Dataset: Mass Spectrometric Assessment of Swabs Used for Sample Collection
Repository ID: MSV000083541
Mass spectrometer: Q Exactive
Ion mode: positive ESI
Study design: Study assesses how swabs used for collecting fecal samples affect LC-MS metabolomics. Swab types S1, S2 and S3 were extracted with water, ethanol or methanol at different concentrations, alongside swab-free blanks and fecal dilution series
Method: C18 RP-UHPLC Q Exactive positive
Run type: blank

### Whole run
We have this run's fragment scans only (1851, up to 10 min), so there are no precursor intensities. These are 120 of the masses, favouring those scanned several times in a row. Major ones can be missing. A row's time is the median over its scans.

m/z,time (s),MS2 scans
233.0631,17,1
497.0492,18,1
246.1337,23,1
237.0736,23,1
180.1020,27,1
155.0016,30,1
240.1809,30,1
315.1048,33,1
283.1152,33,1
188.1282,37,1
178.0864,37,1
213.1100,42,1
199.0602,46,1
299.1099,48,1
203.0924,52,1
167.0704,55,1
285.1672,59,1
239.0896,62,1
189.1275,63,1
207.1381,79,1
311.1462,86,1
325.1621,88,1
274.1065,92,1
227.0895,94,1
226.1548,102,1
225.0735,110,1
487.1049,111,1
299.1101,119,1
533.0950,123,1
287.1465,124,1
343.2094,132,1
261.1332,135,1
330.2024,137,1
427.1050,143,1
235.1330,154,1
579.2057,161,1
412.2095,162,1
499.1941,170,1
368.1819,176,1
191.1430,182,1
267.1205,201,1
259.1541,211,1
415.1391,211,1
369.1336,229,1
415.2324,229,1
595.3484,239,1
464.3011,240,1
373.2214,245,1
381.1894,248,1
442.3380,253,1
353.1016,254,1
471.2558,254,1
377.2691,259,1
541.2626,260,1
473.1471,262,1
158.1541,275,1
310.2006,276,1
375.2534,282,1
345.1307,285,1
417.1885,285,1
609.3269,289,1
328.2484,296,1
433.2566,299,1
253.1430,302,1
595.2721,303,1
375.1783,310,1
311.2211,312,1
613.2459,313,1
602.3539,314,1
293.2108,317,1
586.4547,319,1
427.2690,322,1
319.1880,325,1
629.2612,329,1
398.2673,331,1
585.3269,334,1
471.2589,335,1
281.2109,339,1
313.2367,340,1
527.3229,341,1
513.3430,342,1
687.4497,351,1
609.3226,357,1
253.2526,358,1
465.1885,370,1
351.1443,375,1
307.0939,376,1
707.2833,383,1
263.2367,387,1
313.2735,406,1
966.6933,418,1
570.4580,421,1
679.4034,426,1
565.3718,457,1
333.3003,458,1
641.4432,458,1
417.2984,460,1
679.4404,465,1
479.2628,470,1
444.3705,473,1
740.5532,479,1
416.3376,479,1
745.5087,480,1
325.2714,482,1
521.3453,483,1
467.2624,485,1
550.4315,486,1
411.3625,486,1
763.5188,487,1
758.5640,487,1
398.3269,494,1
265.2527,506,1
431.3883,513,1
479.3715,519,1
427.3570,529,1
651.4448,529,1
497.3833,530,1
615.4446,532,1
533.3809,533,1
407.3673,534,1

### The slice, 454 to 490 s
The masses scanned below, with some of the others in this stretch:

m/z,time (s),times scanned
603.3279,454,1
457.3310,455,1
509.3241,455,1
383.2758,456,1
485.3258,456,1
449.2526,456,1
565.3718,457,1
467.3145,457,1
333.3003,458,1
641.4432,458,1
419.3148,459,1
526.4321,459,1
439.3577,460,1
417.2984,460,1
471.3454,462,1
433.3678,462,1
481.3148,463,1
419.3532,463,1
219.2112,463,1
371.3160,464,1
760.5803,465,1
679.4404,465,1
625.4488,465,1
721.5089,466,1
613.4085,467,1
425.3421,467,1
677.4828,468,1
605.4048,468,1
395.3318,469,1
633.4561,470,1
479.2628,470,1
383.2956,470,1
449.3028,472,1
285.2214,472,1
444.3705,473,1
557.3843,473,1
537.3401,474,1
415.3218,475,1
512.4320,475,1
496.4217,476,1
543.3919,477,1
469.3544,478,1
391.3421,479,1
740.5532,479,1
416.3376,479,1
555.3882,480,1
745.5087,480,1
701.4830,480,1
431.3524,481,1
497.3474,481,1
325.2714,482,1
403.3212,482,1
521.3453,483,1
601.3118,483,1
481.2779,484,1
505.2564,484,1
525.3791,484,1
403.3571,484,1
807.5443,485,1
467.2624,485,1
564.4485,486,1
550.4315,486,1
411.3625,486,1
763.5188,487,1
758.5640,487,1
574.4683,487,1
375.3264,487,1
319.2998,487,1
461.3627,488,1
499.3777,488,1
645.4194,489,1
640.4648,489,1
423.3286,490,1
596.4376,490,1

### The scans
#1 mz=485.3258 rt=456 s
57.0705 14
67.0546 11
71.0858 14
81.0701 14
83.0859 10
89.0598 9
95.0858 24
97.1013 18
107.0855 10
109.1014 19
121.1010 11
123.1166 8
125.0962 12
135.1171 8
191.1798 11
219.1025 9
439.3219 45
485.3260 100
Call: Composition C30H45O5+; not identified further.
Peaks:
485.3260 C30H45O5+ precursor
439.3219 C29H43O3+ loss of CH2O2
219.1025 C13H15O3+
191.1798 C14H23+
135.1171 C10H15+
123.1166 C9H15+
109.1014 C8H13+
107.0855 C8H11+
97.1013 C7H13+
95.0858 C7H11+
83.0859 C6H11+
81.0701 C6H9+
71.0858 C5H11+
67.0546 C5H7+
57.0705 C4H9+

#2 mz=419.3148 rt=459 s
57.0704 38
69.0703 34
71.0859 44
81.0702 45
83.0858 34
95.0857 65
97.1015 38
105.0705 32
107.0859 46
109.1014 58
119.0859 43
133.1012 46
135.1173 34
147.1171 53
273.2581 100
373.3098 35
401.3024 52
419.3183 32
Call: Tentative composition C26H43O4+.
Peaks:
419.3183 C26H43O4+ precursor
373.3098 C25H41O2+ loss of CH2O2
273.2581 C20H33+ loss of C6H10O4
147.1171 C11H15+
135.1173 C10H15+
133.1012 C10H13+
119.0859 C9H11+
109.1014 C8H13+
107.0859 C8H11+
105.0705 C8H9+
97.1015 C7H13+
95.0857 C7H11+
83.0858 C6H11+
81.0702 C6H9+
71.0859 C5H11+
69.0703 C5H9+
57.0704 C4H9+

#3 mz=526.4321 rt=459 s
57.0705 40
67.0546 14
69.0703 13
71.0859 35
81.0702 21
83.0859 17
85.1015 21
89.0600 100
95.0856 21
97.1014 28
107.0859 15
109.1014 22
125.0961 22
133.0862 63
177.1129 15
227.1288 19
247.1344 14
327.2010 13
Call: Ion C27H60NO8+, likely [M+NH4]+ of C27H56O8; structure open. Likely class: Organooxygen compounds.
Peaks:
327.2010 C14H31O8+ loss of C13H29N
227.1288 C12H19O4+
109.1014 C8H13+
107.0859 C8H11+
97.1014 C7H13+
95.0856 C7H11+
85.1015 C6H13+
83.0859 C6H11+
81.0702 C6H9+
71.0859 C5H11+
69.0703 C5H9+
67.0546 C5H7+
57.0705 C4H9+

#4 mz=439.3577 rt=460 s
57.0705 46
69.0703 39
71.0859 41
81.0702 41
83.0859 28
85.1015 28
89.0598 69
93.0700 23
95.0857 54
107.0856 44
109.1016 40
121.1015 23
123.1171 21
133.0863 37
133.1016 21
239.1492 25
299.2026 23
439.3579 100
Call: Composition C30H47O2+; not identified further.
Peaks:
439.3579 C30H47O2+ precursor
133.1016 C10H13+
123.1171 C9H15+
109.1016 C8H13+
107.0856 C8H11+
95.0857 C7H11+
93.0700 C7H9+
85.1015 C6H13+
83.0859 C6H11+
81.0702 C6H9+
71.0859 C5H11+
69.0703 C5H9+
57.0705 C4H9+

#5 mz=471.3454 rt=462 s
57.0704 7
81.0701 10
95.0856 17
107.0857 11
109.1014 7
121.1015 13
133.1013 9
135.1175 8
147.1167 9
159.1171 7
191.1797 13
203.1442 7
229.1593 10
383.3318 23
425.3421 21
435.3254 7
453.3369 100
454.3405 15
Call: Tentative composition C30H47O4+. Another ion of the same compound would help confirm this.
Peaks:
453.3369 C30H45O3+ loss of H2O
435.3254 C30H43O2+ loss of 2 H2O
425.3421 C29H45O2+ loss of CH2O2
383.3318 C27H43O+ loss of C3H4O3
229.1593 C16H21O+
203.1442 C14H19O+
191.1797 C14H23+
159.1171 C12H15+
147.1167 C11H15+
135.1175 C10H15+
133.1013 C10H13+
109.1014 C8H13+
107.0857 C8H11+
95.0856 C7H11+
81.0701 C6H9+
57.0704 C4H9+

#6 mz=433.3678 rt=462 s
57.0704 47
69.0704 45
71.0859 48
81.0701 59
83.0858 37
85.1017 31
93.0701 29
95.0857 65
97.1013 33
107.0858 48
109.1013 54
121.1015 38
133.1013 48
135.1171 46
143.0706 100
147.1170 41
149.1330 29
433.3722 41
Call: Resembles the [M+H]+ spectrum of Cholestan-3-One (CC(C)CCCC(C)C1CCC2C3CCC4CC(=O)CCC4(C)C3CCC12C, m/z 387.3621); the precursor differs by +CH2O2. 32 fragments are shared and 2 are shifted. Ion C28H49O3+, neutral C28H48O3. The link is tentative.
Peaks:
433.3722 C28H49O3+ precursor
149.1330 C11H17+
147.1170 C11H15+
135.1171 C10H15+
133.1013 C10H13+
109.1013 C8H13+
107.0858 C8H11+
97.1013 C7H13+
95.0857 C7H11+
93.0701 C7H9+
85.1017 C6H13+
83.0858 C6H11+
81.0701 C6H9+
71.0859 C5H11+
69.0704 C5H9+
57.0704 C4H9+

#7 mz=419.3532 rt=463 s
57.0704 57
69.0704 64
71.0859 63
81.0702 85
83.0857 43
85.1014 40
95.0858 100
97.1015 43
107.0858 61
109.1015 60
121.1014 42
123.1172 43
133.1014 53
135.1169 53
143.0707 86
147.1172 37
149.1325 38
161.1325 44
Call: Composition C27H47O3+; not identified further.
Peaks:
161.1325 C12H17+
149.1325 C11H17+
147.1172 C11H15+
143.0707 C7H11O3+
135.1169 C10H15+
133.1014 C10H13+
123.1172 C9H15+
109.1015 C8H13+
107.0858 C8H11+
97.1015 C7H13+
95.0858 C7H11+
85.1014 C6H13+
83.0857 C6H11+
81.0702 C6H9+
71.0859 C5H11+
69.0704 C5H9+
57.0704 C4H9+

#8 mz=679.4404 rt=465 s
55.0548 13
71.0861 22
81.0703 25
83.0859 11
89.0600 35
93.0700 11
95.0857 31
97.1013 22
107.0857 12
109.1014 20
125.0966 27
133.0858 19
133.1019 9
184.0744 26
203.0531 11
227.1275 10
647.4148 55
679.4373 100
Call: Precursor loses CH4O to 647.4148. Fragments with one fitting formula: 133.1019 C10H13+, 109.1014 C8H13+, 107.0857 C8H11+, 97.1013 C7H13+, 95.0857 C7H11+, 93.0700 C7H9+, 89.0600 C4H9O2+, 83.0859 C6H11+, 81.0703 C6H9+, 71.0861 C5H11+, 55.0548 C4H7+.

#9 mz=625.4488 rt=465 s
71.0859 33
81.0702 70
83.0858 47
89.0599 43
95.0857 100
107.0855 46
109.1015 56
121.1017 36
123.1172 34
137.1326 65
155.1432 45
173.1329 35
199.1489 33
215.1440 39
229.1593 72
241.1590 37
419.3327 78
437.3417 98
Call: Composition C39H61O6+; not identified further.
Peaks:
437.3417 C30H45O2+ loss of C9H16O4
419.3327 C30H43O+
241.1590 C17H21O+
229.1593 C16H21O+
215.1440 C15H19O+
199.1489 C15H19+
173.1329 C13H17+
155.1432 C10H19O+
137.1326 C10H17+
123.1172 C9H15+
109.1015 C8H13+
107.0855 C8H11+
95.0857 C7H11+
83.0858 C6H11+
81.0702 C6H9+
71.0859 C5H11+

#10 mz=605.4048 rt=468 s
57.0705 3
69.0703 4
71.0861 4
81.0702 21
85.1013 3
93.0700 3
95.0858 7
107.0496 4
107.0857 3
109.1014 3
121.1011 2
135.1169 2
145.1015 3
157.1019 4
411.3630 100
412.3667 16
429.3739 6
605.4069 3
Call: Ion C35H57O8+, likely [M+H]+ of C35H56O8; structure open. Likely class: Steroids and steroid derivatives.
Possible structures for C35H56O8 [M+H]+ (probability):
0.15 CCC(CCC(C)C1CCC2C3C(=O)C=C4CC(OC5OC(C(=O)O)C(O)C(O)C5O)CCC4(C)C3CCC12C)C(C)C (in silico)
0.85 other
Peaks:
605.4069 C35H57O8+ precursor
429.3739 C29H49O2+ loss of C6H8O6
411.3630 C29H47O+ loss of C6H10O7
157.1019 C12H13+
107.0496 C7H7O+
95.0858 C7H11+
81.0702 C6H9+

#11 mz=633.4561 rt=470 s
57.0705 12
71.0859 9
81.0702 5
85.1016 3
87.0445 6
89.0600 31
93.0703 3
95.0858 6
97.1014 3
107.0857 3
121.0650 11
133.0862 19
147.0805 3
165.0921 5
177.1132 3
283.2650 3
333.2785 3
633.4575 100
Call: Ion C32H66NaO10+, likely [M+Na]+ of C32H66O10; structure open. Likely class: Organooxygen compounds. Another ion of the same compound would help confirm this.
Peaks:
633.4575 C32H66NaO10+ precursor
333.2785 C22H37O2+
177.1132 C8H17O4+
165.0921 C10H13O2+
147.0805 C10H11O+
133.0862 C6H13O3+
121.0650 C8H9O+
107.0857 C8H11+
97.1014 C7H13+
95.0858 C7H11+
93.0703 C7H9+
89.0600 C4H9O2+
87.0445 C4H7O2+
85.1016 C6H13+
81.0702 C6H9+
71.0859 C5H11+
57.0705 C4H9+

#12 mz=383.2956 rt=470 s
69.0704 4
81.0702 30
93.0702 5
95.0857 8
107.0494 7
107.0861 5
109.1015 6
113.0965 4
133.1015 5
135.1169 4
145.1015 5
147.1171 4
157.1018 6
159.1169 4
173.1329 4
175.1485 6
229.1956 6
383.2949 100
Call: Composition C26H39O2+; not identified further.
Peaks:
383.2949 C26H39O2+ precursor
229.1956 C17H25+ loss of C9H14O2
175.1485 C13H19+
173.1329 C13H17+
159.1169 C12H15+
157.1018 C12H13+
147.1171 C11H15+
145.1015 C11H13+
135.1169 C10H15+
133.1015 C10H13+
113.0965 C7H13O+
109.1015 C8H13+
107.0861 C8H11+
107.0494 C7H7O+
95.0857 C7H11+
93.0702 C7H9+
81.0702 C6H9+
69.0704 C5H9+

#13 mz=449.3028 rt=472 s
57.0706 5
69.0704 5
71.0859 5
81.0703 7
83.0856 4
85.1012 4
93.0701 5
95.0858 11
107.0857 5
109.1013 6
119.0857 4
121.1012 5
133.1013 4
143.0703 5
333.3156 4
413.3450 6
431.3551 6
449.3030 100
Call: Ion C28H42NaO3+, likely [M+Na]+ of C28H42O3; structure open. Another ion of the same compound would help confirm this.
Peaks:
449.3030 C28H42NaO3+ precursor
143.0703 C7H11O3+
133.1013 C10H13+
119.0857 C9H11+
109.1013 C8H13+
107.0857 C8H11+
95.0858 C7H11+
93.0701 C7H9+
85.1012 C6H13+
83.0856 C6H11+
81.0703 C6H9+
71.0859 C5H11+
69.0704 C5H9+
57.0706 C4H9+

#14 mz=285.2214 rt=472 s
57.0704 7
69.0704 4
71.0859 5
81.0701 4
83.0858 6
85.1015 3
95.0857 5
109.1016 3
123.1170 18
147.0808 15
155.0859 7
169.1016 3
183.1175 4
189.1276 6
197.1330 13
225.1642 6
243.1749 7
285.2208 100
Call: Ion C20H29O+, likely [M+H]+ of C20H28O; structure open. Likely class: Prenol lipids.
Possible structures for C20H28O [M+H]+ (probability):
0.49 7-Dehydroabietanone, CC(C)c1ccc2c(c1)C(=O)CC1C(C)(C)CCCC21C
0.51 other
Peaks:
285.2208 C20H29O+ precursor
243.1749 C17H23O+ loss of C3H6
225.1642 C17H21+ loss of C3H8O
197.1330 C15H17+ loss of C5H12O
189.1276 C13H17O+ loss of C7H12
183.1175 C14H15+ loss of C6H14O
169.1016 C13H13+ loss of C7H16O
155.0859 C12H11+ loss of C8H18O
147.0808 C10H11O+ loss of C10H18
123.1170 C9H15+ loss of C11H14O
109.1016 C8H13+ loss of C12H16O
95.0857 C7H11+ loss of C13H18O
85.1015 C6H13+
83.0858 C6H11+
81.0701 C6H9+
71.0859 C5H11+
69.0704 C5H9+
57.0704 C4H9+

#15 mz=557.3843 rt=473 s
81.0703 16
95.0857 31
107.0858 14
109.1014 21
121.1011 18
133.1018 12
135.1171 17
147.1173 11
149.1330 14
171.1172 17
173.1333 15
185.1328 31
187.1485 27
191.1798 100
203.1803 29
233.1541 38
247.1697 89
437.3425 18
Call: Ion C34H53O6+, likely [M+H]+ of C34H52O6; structure open. Likely class: Prenol lipids.
Peaks:
437.3425 C30H45O2+ loss of C4H8O4
247.1697 C16H23O2+
233.1541 C15H21O2+
203.1803 C15H23+
191.1798 C14H23+
187.1485 C14H19+
185.1328 C14H17+
173.1333 C13H17+
171.1172 C13H15+
149.1330 C11H17+
147.1173 C11H15+
135.1171 C10H15+
133.1018 C10H13+
109.1014 C8H13+
107.0858 C8H11+
95.0857 C7H11+
81.0703 C6H9+

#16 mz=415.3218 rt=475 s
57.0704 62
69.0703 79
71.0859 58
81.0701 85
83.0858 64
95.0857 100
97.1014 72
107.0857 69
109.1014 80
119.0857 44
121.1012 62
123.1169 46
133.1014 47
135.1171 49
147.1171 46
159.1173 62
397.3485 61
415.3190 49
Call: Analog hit: cholestan-6-oxo-3,5-diol (LMST01010126) | CC(C)CCCC(C)C1CCC2C3CC(=O)C4(O)CC(O)CCC4(C)C3CCC12C | [M+H-H2O]+ | delta +13.9793 | +O -H2. 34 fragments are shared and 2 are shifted. That gives C27H43O3+. Suggests CH2 oxidized to a carbonyl. Treat the relationship as a lead only.
Peaks:
415.3190 C27H43O3+ precursor
159.1173 C12H15+
147.1171 C11H15+
135.1171 C10H15+
133.1014 C10H13+
123.1169 C9H15+
119.0857 C9H11+
109.1014 C8H13+
107.0857 C8H11+
97.1014 C7H13+
95.0857 C7H11+
83.0858 C6H11+
81.0701 C6H9+
71.0859 C5H11+
69.0703 C5H9+
57.0704 C4H9+

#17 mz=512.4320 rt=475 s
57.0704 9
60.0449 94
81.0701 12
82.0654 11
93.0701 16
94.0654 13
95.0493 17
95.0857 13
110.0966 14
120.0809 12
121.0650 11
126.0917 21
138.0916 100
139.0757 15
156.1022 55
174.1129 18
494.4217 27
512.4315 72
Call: Formula only (level 4): C30H57NO5, [M+H]+.
Peaks:
512.4315 C30H58NO5+ precursor
494.4217 C30H56NO4+ loss of H2O
174.1129 C8H16NO3+
156.1022 C8H14NO2+
139.0757 C8H11O2+
138.0916 C8H12NO+
126.0917 C7H12NO+
121.0650 C8H9O+
120.0809 C8H10N+
110.0966 C7H12N+
95.0857 C7H11+
95.0493 C6H7O+
94.0654 C6H8N+
93.0701 C7H9+
82.0654 C5H8N+
81.0701 C6H9+
60.0449 C2H6NO+
57.0704 C4H9+

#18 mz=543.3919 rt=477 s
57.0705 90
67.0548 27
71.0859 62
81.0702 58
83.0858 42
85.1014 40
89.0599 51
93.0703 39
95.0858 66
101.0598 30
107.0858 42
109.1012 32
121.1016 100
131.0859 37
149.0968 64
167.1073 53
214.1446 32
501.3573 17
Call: Fragments with one fitting formula: 167.1073 C10H15O2+, 149.0968 C10H13O+, 131.0859 C10H11+, 109.1012 C8H13+, 107.0858 C8H11+, 101.0598 C5H9O2+, 95.0858 C7H11+, 93.0703 C7H9+, 89.0599 C4H9O2+, 85.1014 C6H13+, 83.0858 C6H11+, 81.0702 C6H9+, 71.0859 C5H11+, 67.0548 C5H7+, 57.0705 C4H9+.

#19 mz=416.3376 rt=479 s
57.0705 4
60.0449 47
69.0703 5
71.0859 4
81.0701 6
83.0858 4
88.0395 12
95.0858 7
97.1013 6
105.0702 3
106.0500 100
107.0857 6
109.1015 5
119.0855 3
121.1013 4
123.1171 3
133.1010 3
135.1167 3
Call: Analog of 3-hydroxyhexadecanoyl serine (CCCCCCCCCCCCCC(O)CC(=O)NC(CO)C(=O)O); mass difference +56.0626, +C4H8. 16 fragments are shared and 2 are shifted. So [M+H]+ of C23H45NO5. Likely change: C4H8 more (longer chain). The scaffold is a hypothesis.
Peaks:
135.1167 C10H15+
123.1171 C9H15+
109.1015 C8H13+
107.0857 C8H11+
106.0500 C3H8NO3+
97.1013 C7H13+
95.0858 C7H11+
88.0395 C3H6NO2+
83.0858 C6H11+
81.0701 C6H9+
71.0859 C5H11+
69.0703 C5H9+
60.0449 C2H6NO+
57.0705 C4H9+

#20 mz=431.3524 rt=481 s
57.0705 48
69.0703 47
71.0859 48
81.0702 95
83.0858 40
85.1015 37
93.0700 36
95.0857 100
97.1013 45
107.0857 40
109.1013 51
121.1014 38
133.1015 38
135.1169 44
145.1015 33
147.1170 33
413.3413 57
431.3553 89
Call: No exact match. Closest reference: cholestan-6-oxo-3,5-diol (LMST01010126), CC(C)CCCC(C)C1CCC2C3CC(=O)C4(O)CC(O)CCC4(C)C3CCC12C ([M+H-H2O]+ 401.3414), shifted by +30.0106 (+CH2O). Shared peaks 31, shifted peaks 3. Ion formula C28H47O3+. The scaffold is a hypothesis.
Peaks:
431.3553 C28H47O3+ precursor
413.3413 C28H45O2+ loss of H2O
147.1170 C11H15+
145.1015 C11H13+
135.1169 C10H15+
133.1015 C10H13+
109.1013 C8H13+
107.0857 C8H11+
97.1013 C7H13+
95.0857 C7H11+
93.0700 C7H9+
83.0858 C6H11+
81.0702 C6H9+
71.0859 C5H11+
69.0703 C5H9+
57.0705 C4H9+

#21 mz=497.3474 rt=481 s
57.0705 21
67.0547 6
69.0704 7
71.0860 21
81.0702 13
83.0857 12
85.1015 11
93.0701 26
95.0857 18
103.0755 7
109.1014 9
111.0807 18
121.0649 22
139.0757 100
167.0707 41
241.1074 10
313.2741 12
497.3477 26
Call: Level 4: C28H48O7 | [M+H]+.
Peaks:
497.3477 C28H49O7+ precursor
313.2741 C19H37O3+ loss of C9H12O4
241.1074 C12H17O5+
167.0707 C9H11O3+
139.0757 C8H11O2+
121.0649 C8H9O+
111.0807 C7H11O+
109.1014 C8H13+
103.0755 C5H11O2+
95.0857 C7H11+
93.0701 C7H9+
85.1015 C6H13+
83.0857 C6H11+
81.0702 C6H9+
71.0860 C5H11+
69.0704 C5H9+
67.0547 C5H7+
57.0705 C4H9+

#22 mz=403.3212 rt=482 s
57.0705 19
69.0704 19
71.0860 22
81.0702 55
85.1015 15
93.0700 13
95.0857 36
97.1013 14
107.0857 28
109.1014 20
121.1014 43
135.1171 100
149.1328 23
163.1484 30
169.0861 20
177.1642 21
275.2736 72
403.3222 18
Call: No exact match. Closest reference: Lithocholic acid, CC(CCC(=O)O)C1CCC2C3CCC4CC(O)CCC4(C)C3CCC12C ([M+H-H2O]+ 359.2945), shifted by +44.0262 (+C2H4O). (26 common, 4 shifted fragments) Ion formula C26H43O3+. The scaffold is a hypothesis.
Peaks:
403.3222 C26H43O3+ precursor
177.1642 C13H21+
163.1484 C12H19+
149.1328 C11H17+
135.1171 C10H15+
109.1014 C8H13+
107.0857 C8H11+
97.1013 C7H13+
95.0857 C7H11+
93.0700 C7H9+
81.0702 C6H9+
69.0704 C5H9+

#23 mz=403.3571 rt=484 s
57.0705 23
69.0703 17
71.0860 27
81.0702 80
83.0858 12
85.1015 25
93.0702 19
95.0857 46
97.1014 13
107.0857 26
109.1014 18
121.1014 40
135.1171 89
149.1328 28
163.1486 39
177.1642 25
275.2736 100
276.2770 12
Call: Composition C27H47O2+; not identified further.
Peaks:
275.2736 C20H35+ loss of C7H12O2
177.1642 C13H21+
163.1486 C12H19+
149.1328 C11H17+
135.1171 C10H15+
109.1014 C8H13+
107.0857 C8H11+
97.1014 C7H13+
95.0857 C7H11+
93.0702 C7H9+
85.1015 C6H13+
83.0858 C6H11+
81.0702 C6H9+
71.0860 C5H11+
69.0703 C5H9+
57.0705 C4H9+

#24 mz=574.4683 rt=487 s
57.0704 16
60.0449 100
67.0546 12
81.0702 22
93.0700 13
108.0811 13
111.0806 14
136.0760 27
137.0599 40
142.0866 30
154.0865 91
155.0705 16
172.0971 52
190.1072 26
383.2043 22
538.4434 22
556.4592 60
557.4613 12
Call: Formula C32H63NO7 ([M+H]+), rings plus double bonds: 2. No structure assigned.
Peaks:
556.4592 C32H62NO6+ loss of H2O
190.1072 C8H16NO4+
172.0971 C8H14NO3+
155.0705 C8H11O3+
154.0865 C8H12NO2+
142.0866 C7H12NO2+
137.0599 C8H9O2+
136.0760 C8H10NO+
111.0806 C7H11O+
108.0811 C7H10N+
93.0700 C7H9+
81.0702 C6H9+
67.0546 C5H7+
60.0449 C2H6NO+
57.0704 C4H9+

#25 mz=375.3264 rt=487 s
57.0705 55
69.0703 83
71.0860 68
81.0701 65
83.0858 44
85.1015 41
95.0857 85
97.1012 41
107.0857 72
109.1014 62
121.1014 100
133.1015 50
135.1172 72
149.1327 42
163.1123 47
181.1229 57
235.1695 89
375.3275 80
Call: Formula only (level 4): ion C25H43O2+; adduct uncertain.
Peaks:
375.3275 C25H43O2+ precursor
235.1695 C15H23O2+ loss of C10H20
181.1229 C11H17O2+ loss of C14H26
163.1123 C11H15O+
149.1327 C11H17+
135.1172 C10H15+
133.1015 C10H13+
109.1014 C8H13+
107.0857 C8H11+
97.1012 C7H13+
95.0857 C7H11+
85.1015 C6H13+
83.0858 C6H11+
81.0701 C6H9+
71.0860 C5H11+
69.0703 C5H9+
57.0705 C4H9+

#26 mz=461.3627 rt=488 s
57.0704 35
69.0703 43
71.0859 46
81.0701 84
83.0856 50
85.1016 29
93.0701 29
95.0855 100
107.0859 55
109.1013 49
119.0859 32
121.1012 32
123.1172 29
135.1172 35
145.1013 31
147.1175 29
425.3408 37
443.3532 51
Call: Level 3: related to the [M+H-H2O]+ ion of Panaxatriol, CC1(C)CCCC(C)(C2CCC3(C)C2C(O)CC2C4(C)CCC(O)C(C)(C)C4C(O)CC23C)O1, with +O -CH2 (+1.9793 Da). 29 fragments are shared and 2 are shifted. Ion formula C29H49O4+. The link is tentative.
Peaks:
443.3532 C29H47O3+ loss of H2O
425.3408 C29H45O2+ loss of 2 H2O
147.1175 C11H15+
145.1013 C11H13+
135.1172 C10H15+
123.1172 C9H15+
119.0859 C9H11+
109.1013 C8H13+
107.0859 C8H11+
95.0855 C7H11+
93.0701 C7H9+
83.0856 C6H11+
81.0701 C6H9+
69.0703 C5H9+
57.0704 C4H9+

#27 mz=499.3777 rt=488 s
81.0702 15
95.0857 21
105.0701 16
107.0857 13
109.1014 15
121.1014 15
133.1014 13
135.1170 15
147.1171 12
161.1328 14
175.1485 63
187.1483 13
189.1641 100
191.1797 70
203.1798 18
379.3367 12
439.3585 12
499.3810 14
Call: Composition C32H51O4+; not identified further. Likely class: Prenol lipids.
Peaks:
499.3810 C32H51O4+ precursor
439.3585 C30H47O2+ loss of C2H4O2
379.3367 C28H43+ loss of C4H8O4
203.1798 C15H23+
191.1797 C14H23+
189.1641 C14H21+
187.1483 C14H19+
175.1485 C13H19+
161.1328 C12H17+
147.1171 C11H15+
135.1170 C10H15+
133.1014 C10H13+
109.1014 C8H13+
107.0857 C8H11+
105.0701 C8H9+
95.0857 C7H11+
81.0702 C6H9+

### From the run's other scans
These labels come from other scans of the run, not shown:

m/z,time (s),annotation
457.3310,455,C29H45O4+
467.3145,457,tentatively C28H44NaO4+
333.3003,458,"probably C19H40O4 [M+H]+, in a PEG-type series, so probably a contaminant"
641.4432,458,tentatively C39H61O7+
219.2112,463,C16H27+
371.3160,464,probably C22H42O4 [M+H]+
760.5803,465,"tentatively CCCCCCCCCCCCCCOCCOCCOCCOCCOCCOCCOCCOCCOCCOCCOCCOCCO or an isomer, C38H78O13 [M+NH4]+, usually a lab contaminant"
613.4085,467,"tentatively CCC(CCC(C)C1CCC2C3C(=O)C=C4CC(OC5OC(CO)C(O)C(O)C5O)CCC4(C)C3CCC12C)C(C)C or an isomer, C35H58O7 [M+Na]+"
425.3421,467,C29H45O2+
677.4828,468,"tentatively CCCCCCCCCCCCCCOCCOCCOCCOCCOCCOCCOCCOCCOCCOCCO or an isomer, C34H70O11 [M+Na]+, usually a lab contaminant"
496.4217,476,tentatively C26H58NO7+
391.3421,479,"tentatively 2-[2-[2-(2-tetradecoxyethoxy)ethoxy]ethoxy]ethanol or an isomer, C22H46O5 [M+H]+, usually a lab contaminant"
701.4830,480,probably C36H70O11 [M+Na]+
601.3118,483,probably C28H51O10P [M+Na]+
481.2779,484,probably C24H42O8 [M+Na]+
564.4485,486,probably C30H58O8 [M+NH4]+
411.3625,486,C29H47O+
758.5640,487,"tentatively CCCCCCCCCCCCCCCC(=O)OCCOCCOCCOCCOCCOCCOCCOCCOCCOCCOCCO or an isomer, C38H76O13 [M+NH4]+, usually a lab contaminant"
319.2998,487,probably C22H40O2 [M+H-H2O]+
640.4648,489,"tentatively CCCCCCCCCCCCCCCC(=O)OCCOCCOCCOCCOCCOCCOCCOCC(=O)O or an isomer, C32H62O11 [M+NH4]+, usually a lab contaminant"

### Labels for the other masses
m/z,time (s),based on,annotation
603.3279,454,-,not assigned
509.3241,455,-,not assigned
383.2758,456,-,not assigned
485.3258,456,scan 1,C30H45O5+
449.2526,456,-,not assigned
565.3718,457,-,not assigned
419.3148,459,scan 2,tentatively C26H43O4+
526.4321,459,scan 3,probably C27H56O8 [M+NH4]+
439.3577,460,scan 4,C30H47O2+
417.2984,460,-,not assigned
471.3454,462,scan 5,tentatively C30H47O4+
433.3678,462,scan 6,probably C28H48O3 [M+H]+
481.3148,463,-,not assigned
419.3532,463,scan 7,C27H47O3+
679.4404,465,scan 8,not assigned
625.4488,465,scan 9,C39H61O6+
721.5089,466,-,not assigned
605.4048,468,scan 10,probably C35H56O8 [M+H]+
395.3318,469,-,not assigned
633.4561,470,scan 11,probably C32H66O10 [M+Na]+
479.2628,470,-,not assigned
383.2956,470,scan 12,C26H39O2+
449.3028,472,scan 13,probably C28H42O3 [M+Na]+
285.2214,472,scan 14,probably C20H28O [M+H]+
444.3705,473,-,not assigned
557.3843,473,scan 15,probably C34H52O6 [M+H]+
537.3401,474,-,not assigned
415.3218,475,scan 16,C27H43O3+
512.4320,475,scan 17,probably C30H57NO5 [M+H]+
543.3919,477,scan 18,not assigned
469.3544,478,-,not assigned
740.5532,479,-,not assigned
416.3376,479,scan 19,probably C23H45NO5 [M+H]+
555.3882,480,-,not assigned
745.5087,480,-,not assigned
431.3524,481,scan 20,C28H47O3+
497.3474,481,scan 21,probably C28H48O7 [M+H]+
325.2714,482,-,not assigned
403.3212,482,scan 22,C26H43O3+
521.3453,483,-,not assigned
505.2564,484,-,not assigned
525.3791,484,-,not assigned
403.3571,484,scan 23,C27H47O2+
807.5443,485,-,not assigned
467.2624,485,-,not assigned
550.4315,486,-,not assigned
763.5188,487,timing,"probably [M+Na]+ of the molecule that gives 758.5640 (C38H76O13), usually a lab contaminant"
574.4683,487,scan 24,probably C32H63NO7 [M+H]+
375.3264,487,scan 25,C25H43O2+
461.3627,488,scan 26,C29H49O4+
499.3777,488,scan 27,C32H51O4+
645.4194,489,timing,"probably [M+Na]+ of the molecule that gives 640.4648 (C32H62O11), usually a lab contaminant"
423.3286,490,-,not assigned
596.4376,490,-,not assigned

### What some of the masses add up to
- At 487 s, 2 masses probably come from one molecule, tentatively CCCCCCCCCCCCCCCC(=O)OCCOCCOCCOCCOCCOCCOCCOCCOCCOCCOCCO or an isomer (C38H76O13), usually a lab contaminant: 758.5640 [M+NH4]+ and 763.5188 [M+Na]+.
- At 489 s, 2 masses probably come from one molecule, tentatively CCCCCCCCCCCCCCCC(=O)OCCOCCOCCOCCOCCOCCOCCOCC(=O)O or an isomer (C32H62O11), usually a lab contaminant: 640.4648 [M+NH4]+ and 645.4194 [M+Na]+.